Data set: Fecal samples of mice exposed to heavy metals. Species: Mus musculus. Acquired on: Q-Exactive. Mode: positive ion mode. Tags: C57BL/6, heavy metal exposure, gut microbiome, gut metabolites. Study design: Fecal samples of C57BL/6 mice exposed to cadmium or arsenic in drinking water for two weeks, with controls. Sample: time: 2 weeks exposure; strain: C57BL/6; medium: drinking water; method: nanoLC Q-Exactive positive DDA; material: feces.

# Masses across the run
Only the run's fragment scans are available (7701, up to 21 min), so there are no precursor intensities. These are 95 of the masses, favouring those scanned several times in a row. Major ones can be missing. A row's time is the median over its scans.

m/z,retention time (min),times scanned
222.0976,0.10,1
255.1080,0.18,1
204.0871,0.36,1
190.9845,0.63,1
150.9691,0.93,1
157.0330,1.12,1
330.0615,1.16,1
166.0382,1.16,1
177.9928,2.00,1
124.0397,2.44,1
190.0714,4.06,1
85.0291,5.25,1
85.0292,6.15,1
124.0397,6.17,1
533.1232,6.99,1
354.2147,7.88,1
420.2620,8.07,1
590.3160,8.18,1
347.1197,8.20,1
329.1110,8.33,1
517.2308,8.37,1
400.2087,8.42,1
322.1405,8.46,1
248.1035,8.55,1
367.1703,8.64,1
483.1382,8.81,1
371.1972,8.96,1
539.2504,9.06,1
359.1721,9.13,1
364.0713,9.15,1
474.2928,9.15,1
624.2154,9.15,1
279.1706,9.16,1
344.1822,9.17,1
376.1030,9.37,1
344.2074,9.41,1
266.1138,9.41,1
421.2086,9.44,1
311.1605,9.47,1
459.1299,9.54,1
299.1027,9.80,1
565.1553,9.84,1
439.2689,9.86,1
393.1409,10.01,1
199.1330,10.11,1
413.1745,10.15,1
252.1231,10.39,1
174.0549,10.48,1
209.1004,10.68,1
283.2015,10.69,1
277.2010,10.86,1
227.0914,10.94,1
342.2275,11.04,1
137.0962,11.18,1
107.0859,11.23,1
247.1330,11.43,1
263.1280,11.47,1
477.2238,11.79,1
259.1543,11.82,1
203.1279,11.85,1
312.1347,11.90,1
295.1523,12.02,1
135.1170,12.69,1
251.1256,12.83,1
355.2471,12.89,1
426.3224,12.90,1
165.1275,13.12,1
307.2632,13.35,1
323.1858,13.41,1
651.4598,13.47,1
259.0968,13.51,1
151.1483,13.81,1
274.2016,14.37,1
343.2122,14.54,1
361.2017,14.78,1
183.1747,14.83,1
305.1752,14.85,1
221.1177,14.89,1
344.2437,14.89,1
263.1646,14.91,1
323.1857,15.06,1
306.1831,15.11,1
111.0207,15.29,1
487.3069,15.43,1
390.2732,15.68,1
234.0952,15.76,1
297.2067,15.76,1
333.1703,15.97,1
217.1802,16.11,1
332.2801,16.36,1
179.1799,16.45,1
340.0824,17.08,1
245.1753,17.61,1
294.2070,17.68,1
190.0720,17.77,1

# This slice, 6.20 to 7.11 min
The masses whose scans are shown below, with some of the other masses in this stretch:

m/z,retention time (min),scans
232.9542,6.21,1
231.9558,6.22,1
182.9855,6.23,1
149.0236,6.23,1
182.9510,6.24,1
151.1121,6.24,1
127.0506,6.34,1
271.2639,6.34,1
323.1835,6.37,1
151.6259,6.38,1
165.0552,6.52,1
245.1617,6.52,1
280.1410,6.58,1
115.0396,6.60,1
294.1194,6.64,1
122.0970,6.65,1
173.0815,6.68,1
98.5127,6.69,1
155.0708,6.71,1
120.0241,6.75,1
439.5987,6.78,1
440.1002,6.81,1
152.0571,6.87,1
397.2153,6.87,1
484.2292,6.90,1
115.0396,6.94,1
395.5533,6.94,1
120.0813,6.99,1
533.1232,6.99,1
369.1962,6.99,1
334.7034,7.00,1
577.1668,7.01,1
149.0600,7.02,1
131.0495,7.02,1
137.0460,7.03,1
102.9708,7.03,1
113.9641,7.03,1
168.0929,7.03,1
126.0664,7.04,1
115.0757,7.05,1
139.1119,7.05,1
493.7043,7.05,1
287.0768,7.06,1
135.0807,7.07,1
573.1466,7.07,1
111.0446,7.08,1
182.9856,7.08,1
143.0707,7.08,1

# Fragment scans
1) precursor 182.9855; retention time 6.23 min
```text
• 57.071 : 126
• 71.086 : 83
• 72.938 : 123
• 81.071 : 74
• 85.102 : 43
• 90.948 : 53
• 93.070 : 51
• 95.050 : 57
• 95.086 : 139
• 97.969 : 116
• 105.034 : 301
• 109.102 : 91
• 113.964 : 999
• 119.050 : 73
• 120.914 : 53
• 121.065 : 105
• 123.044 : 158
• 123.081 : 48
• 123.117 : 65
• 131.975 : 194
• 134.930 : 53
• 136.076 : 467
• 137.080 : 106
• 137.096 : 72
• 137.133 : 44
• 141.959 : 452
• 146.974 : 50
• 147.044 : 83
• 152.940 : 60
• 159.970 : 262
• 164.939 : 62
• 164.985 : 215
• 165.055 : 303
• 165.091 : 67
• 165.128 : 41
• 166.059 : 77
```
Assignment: Likely iron adduct ion: FeC5H7N2O2+. (p = 0.77)

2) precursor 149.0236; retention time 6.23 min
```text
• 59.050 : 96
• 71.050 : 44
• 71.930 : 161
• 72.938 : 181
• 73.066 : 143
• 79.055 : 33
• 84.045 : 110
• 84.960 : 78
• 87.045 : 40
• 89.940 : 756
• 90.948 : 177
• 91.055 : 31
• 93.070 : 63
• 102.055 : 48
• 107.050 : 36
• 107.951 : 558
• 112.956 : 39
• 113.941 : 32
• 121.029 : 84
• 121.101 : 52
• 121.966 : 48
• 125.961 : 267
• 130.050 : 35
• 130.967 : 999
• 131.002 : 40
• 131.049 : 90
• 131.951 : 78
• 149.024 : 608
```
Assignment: Likely inorganic or metal-containing ion. This scan alone may not settle the call. (p = 0.78)

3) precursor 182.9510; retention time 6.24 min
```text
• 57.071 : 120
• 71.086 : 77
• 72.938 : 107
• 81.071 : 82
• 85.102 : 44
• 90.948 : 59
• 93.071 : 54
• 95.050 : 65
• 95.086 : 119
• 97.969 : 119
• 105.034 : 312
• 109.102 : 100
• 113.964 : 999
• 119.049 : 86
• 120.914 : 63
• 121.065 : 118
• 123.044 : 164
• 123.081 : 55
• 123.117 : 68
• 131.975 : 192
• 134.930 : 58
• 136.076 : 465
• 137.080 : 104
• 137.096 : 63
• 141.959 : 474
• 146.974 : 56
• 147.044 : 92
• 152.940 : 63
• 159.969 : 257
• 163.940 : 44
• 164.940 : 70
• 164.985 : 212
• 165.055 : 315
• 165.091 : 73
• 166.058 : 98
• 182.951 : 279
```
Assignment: Likely iron adduct ion: FeC3H8O3Cl+. This scan alone may not settle the call. (p = 0.94)

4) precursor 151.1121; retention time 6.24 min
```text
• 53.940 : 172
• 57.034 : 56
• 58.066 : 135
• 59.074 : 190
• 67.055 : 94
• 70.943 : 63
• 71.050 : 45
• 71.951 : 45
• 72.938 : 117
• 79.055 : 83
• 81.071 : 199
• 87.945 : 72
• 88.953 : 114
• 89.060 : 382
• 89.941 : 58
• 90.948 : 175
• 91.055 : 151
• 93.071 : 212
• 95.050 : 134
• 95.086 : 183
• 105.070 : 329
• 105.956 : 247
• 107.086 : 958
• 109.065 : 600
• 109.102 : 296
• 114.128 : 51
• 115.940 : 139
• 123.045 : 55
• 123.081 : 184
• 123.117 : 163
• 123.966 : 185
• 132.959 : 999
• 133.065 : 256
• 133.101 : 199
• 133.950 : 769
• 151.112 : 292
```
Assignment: Ion formula C10H15O+; adduct and structure open.

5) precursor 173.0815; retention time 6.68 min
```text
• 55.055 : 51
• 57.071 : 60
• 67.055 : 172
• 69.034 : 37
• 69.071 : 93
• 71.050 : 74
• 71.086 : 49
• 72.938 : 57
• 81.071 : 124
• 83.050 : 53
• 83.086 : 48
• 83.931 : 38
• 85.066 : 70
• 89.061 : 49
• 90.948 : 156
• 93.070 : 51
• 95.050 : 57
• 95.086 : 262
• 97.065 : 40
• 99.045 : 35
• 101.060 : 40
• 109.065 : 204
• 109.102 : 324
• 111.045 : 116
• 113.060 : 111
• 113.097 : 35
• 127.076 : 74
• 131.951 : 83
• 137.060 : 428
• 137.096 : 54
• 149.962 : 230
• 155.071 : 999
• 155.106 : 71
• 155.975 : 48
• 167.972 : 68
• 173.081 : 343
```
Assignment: Ion formula C8H13O4+; adduct and structure open. May be an in-source fragment. (p = 0.93).
Annotated peaks:
- 173.081 = C8H13O4+ (precursor)
- 155.071 = C8H11O3+ (loss of H2O)
- 137.060 = C8H9O2+ (loss of 2 H2O)
- 127.076 = C7H11O2+ (loss of CH2O2)
- 113.060 = C6H9O2+ (loss of C2H4O2)
- 111.045 = C6H7O2+ (loss of C2H6O2)
- 109.065 = C7H9O+ (loss of CH2O2 + H2O)
- 101.060 = C5H9O2+ (loss of C3H4O2)
- 95.086 = C7H11+ (loss of CH2O4)
- 95.050 = C6H7O+ (loss of C2H6O3)
- 93.070 = C7H9+ (loss of CH4O4)
- 89.061 = C4H9O2+ (loss of C4H4O2)
- 85.066 = C5H9O+ (loss of C3H4O3)
- 83.086 = C6H11+ (loss of C2H2O4)
- 83.050 = C5H7O+ (loss of C3H6O3)
- 81.071 = C6H9+ (loss of C2H4O4)
- 71.086 = C5H11+
- 71.050 = C4H7O+
- 69.071 = C5H9+
- 67.055 = C5H7+
- 57.071 = C4H9+
- 55.055 = C4H7+

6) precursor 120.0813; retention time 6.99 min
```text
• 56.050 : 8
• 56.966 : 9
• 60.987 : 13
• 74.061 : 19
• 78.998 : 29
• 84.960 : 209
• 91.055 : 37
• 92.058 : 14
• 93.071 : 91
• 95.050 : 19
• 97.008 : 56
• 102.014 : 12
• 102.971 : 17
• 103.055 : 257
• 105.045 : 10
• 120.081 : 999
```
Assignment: Ion formula C8H10N+; adduct and structure open. (p = 0.93).
Annotated peaks:
- 120.081 = C8H10N+ (precursor)
- 103.055 = C8H7+ (loss of NH3)
- 93.071 = C7H9+ (loss of HCN)
- 91.055 = C7H7+ (loss of CH3N)

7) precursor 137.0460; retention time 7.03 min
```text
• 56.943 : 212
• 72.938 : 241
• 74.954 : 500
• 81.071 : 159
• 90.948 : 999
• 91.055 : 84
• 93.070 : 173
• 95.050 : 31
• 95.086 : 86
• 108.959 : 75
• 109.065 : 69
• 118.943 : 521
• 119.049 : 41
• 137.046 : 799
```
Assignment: Ion formula probably C5H5N4O+. Some main peaks are unassigned, so the spectrum may be mixed.

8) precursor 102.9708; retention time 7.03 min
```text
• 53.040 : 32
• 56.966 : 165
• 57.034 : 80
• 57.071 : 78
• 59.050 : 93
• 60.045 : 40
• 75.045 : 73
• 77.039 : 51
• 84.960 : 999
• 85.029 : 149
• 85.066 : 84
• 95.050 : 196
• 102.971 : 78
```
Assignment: Precursor loses H2O to 84.960, CH2O2 to 56.966.

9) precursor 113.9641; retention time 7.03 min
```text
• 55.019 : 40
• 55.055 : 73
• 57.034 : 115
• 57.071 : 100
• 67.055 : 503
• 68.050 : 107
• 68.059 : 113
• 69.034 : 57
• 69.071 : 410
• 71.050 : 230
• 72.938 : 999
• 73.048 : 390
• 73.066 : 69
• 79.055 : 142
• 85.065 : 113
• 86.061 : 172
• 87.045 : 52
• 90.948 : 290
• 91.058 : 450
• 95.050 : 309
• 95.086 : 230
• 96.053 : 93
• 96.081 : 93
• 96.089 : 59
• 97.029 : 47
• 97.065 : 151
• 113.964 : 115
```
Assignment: Likely iron adduct ion: FeC2H4NO+. This scan alone may not settle the call. (p = 0.95)

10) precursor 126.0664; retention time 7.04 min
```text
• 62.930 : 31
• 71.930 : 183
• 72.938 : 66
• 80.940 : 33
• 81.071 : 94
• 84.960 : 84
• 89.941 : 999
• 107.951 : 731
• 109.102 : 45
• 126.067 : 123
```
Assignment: Ion formula probably C5H8N3O+. Some main peaks are unassigned, so the spectrum may be mixed.

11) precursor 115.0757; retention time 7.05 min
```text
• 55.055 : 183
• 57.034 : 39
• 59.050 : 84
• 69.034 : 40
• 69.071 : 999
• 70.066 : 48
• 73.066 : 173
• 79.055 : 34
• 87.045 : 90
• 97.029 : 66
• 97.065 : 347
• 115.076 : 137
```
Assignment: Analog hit: Mevalolactone | CC1(O)CCOC(=O)C1 | [M+H]+ | delta -15.9949 | -O. Formula C6H10O2, [M+H]+. Likely change: one oxygen fewer (a deoxy form). The formula is firmer than the structure.
Annotated peaks:
- 115.076 = C6H11O2+ (precursor)
- 97.065 = C6H9O+ (loss of H2O)
- 87.045 = C4H7O2+ (loss of C2H4)
- 79.055 = C6H7+ (loss of 2 H2O)
- 73.066 = C4H9O+ (loss of C2H2O)
- 69.071 = C5H9+ (loss of CH2O2)
- 69.034 = C4H5O+ (loss of C2H6O)
- 59.050 = C3H7O+ (loss of C3H4O)
- 55.055 = C4H7+ (loss of C2H4O2)

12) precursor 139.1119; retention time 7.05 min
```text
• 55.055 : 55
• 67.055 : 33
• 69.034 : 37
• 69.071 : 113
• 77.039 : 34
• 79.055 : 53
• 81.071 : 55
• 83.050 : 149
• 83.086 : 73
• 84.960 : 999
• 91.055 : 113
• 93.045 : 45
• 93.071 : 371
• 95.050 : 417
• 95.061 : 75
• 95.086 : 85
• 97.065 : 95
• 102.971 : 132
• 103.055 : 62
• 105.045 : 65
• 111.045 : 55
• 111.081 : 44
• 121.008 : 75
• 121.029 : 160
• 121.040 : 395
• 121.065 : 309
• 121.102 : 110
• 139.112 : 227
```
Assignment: Ion formula C9H15O+; adduct and structure open.

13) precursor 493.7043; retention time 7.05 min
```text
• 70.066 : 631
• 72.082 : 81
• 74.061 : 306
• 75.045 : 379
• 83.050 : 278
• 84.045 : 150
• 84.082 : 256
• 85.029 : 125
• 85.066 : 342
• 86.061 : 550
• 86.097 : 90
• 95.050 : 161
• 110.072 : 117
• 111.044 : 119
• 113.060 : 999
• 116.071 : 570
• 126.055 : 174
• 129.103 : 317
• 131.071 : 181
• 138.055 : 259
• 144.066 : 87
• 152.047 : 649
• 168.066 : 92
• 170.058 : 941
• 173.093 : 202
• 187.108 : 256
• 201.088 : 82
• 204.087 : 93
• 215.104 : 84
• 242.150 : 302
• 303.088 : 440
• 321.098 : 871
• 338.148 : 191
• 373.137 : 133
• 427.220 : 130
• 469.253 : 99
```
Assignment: Fragments with one fitting formula: 173.093 C7H13N2O3+, 144.066 C6H10NO3+, 116.071 C5H10NO2+, 113.060 C6H9O2+, 95.050 C6H7O+, 86.097 C5H12N+, 86.061 C4H8NO+, 85.066 C5H9O+, 85.029 C4H5O2+, 84.082 C5H10N+, 84.045 C4H6NO+, 83.050 C5H7O+, 75.045 C3H7O2+, 74.061 C3H8NO+, 72.082 C4H10N+, 70.066 C4H8N+. Possible markers: 84.082 (lysine or pipecolate immonium), 84.045 (glutamate or glutamine fragment), 70.066 (proline immonium).

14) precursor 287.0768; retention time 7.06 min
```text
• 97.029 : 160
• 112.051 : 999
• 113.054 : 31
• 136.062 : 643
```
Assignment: Fragments with one fitting formula: 112.051 C4H6N3O+, 97.029 C5H5O2+.

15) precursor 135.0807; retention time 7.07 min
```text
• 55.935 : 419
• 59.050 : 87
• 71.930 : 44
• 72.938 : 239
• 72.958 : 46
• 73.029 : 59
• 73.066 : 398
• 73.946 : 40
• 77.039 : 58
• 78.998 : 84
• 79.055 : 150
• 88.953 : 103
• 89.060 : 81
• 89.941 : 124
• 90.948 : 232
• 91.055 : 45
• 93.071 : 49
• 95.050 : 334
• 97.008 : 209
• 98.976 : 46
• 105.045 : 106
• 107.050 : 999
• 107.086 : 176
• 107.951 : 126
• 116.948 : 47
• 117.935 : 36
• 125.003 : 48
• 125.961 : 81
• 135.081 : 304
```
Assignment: Ion formula C9H11O+; adduct and structure open.

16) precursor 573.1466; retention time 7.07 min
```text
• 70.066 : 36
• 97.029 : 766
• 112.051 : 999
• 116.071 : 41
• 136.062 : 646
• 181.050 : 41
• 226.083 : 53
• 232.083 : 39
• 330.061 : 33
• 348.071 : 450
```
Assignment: [M+H]+ of C19H25N8O11P; a weak lead is Nc1ccn(C2OC(CO)C(O)C2OP(=O)(O)OCC2OC(n3cnc4c(N)ncnc43)C(O)C2O)c(=O)n1 or something close to it. (p = 0.53). Likely class: Pyrimidine nucleotides.
Annotated peaks:
- 136.062 = C5H6N5+
- 116.071 = C5H10NO2+
- 112.051 = C4H6N3O+
- 97.029 = C5H5O2+

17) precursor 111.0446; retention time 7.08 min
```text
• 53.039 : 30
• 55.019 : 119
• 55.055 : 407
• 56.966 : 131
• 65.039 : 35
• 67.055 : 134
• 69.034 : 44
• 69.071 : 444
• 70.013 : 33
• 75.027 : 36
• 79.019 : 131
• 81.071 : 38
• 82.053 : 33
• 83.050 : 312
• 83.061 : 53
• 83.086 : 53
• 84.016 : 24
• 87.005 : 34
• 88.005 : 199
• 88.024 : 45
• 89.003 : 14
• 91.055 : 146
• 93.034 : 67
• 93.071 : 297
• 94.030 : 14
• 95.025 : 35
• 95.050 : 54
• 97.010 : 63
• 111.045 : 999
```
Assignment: Ion C6H7O2+, likely [M+H]+ of C6H6O2; structure open.

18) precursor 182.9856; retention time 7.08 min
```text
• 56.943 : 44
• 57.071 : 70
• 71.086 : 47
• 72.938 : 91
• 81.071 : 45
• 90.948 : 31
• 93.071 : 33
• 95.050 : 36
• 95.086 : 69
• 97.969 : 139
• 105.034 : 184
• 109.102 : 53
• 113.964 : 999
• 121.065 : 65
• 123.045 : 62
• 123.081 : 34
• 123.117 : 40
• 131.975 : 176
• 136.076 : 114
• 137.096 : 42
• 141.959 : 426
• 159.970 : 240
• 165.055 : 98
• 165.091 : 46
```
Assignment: Likely inorganic or metal-containing ion. This scan alone may not settle the call. (p = 0.78)

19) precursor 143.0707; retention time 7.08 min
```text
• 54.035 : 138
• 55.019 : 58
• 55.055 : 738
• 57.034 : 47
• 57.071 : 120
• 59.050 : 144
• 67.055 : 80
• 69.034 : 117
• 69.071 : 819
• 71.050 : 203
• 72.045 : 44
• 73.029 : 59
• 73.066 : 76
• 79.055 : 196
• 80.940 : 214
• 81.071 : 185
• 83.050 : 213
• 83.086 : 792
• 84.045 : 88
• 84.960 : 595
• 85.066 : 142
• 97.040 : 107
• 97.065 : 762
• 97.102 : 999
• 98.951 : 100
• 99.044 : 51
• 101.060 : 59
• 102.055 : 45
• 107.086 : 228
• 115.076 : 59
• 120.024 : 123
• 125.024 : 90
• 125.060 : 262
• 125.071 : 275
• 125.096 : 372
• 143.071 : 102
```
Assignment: Ion C7H11O3+, likely [M+H]+ of C7H10O3; structure open. (p = 0.76).
Annotated peaks:
- 143.071 = C7H11O3+ (precursor)
- 125.060 = C7H9O2+ (loss of H2O)
- 115.076 = C6H11O2+ (loss of CO)
- 101.060 = C5H9O2+ (loss of C2H2O)
- 99.044 = C5H7O2+ (loss of C2H4O)
- 97.065 = C6H9O+ (loss of CH2O2)
- 85.066 = C5H9O+ (loss of C2H2O2)
- 83.050 = C5H7O+ (loss of C2H4O2)
- 81.071 = C6H9+ (loss of CH2O3)
- 79.055 = C6H7+ (loss of CH2O2 + H2O)
- 73.066 = C4H9O+ (loss of C3H2O2)
- 73.029 = C3H5O2+ (loss of C4H6O)
- 71.050 = C4H7O+ (loss of C3H4O2)
- 69.071 = C5H9+ (loss of C2H2O3)
- 69.034 = C4H5O+ (loss of C3H6O2)
- 67.055 = C5H7+ (loss of C2H4O3)
- 59.050 = C3H7O+ (loss of C4H4O2)
- 57.071 = C4H9+ (loss of C3H2O3)
- 57.034 = C3H5O+ (loss of C4H6O2)
- 55.055 = C4H7+ (loss of C3H4O3)
- 55.019 = C3H3O+ (loss of C4H8O2)

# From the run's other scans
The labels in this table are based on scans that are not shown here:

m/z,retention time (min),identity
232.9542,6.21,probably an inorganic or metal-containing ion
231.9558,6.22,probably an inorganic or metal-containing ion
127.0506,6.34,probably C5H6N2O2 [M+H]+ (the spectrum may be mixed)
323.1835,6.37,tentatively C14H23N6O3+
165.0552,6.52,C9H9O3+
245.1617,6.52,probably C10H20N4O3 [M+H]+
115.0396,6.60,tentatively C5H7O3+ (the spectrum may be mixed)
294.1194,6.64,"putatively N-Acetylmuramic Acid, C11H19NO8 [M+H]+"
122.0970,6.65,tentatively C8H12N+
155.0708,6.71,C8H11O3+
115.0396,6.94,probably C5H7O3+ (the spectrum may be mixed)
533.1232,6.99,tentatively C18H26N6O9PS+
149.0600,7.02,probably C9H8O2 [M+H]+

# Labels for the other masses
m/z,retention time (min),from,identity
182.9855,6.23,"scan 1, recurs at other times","probably an iron adduct ion (perhaps background, or a peak's tail)"
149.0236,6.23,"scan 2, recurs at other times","probably an inorganic or metal-containing ion (perhaps background, or a peak's tail)"
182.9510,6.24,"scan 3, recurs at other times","probably an iron adduct ion (perhaps background, or a peak's tail)"
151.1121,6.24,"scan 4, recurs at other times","probably C10H15O+ (perhaps background, or a peak's tail)"
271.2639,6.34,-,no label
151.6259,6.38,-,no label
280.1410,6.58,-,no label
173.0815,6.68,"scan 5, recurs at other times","C8H13O4+ (perhaps background, or a peak's tail)"
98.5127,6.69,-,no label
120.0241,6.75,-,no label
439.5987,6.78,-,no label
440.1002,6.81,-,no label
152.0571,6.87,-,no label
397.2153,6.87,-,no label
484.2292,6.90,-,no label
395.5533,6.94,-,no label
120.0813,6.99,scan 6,C8H10N+
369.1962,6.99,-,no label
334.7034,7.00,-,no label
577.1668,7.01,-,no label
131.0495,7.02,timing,probably [M+H-H2O]+ of the molecule that gives 149.0600 (C9H8O2)
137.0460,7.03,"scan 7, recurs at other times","tentatively C5H5N4O+ (the spectrum may be mixed) (perhaps background, or a peak's tail)"
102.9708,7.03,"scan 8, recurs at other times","no label (perhaps background, or a peak's tail)"
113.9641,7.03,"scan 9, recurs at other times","probably an iron adduct ion (perhaps background, or a peak's tail)"
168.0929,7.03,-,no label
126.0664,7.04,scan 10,tentatively C5H8N3O+ (the spectrum may be mixed)
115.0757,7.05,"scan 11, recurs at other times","probably C6H10O2 [M+H]+ (perhaps background, or a peak's tail)"
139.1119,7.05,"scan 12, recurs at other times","probably C9H15O+ (perhaps background, or a peak's tail)"
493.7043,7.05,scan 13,no label
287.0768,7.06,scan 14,no label
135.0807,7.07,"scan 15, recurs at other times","probably C9H11O+ (perhaps background, or a peak's tail)"
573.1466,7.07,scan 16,"tentatively Nc1ccn(C2OC(CO)C(O)C2OP(=O)(O)OCC2OC(n3cnc4c(N)ncnc43)C(O)C2O)c(=O)n1 or an isomer, C19H25N8O11P [M+H]+"
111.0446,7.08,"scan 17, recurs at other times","probably C6H6O2 [M+H]+ (perhaps background, or a peak's tail)"
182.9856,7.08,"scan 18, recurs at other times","probably an inorganic or metal-containing ion (perhaps background, or a peak's tail)"
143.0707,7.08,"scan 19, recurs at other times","probably C7H10O3 [M+H]+ (perhaps background, or a peak's tail)"

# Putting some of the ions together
- At 7.02 min, 2 masses probably come from one molecule, C9H8O2: 149.0600 [M+H]+ and 131.0495 [M+H-H2O]+.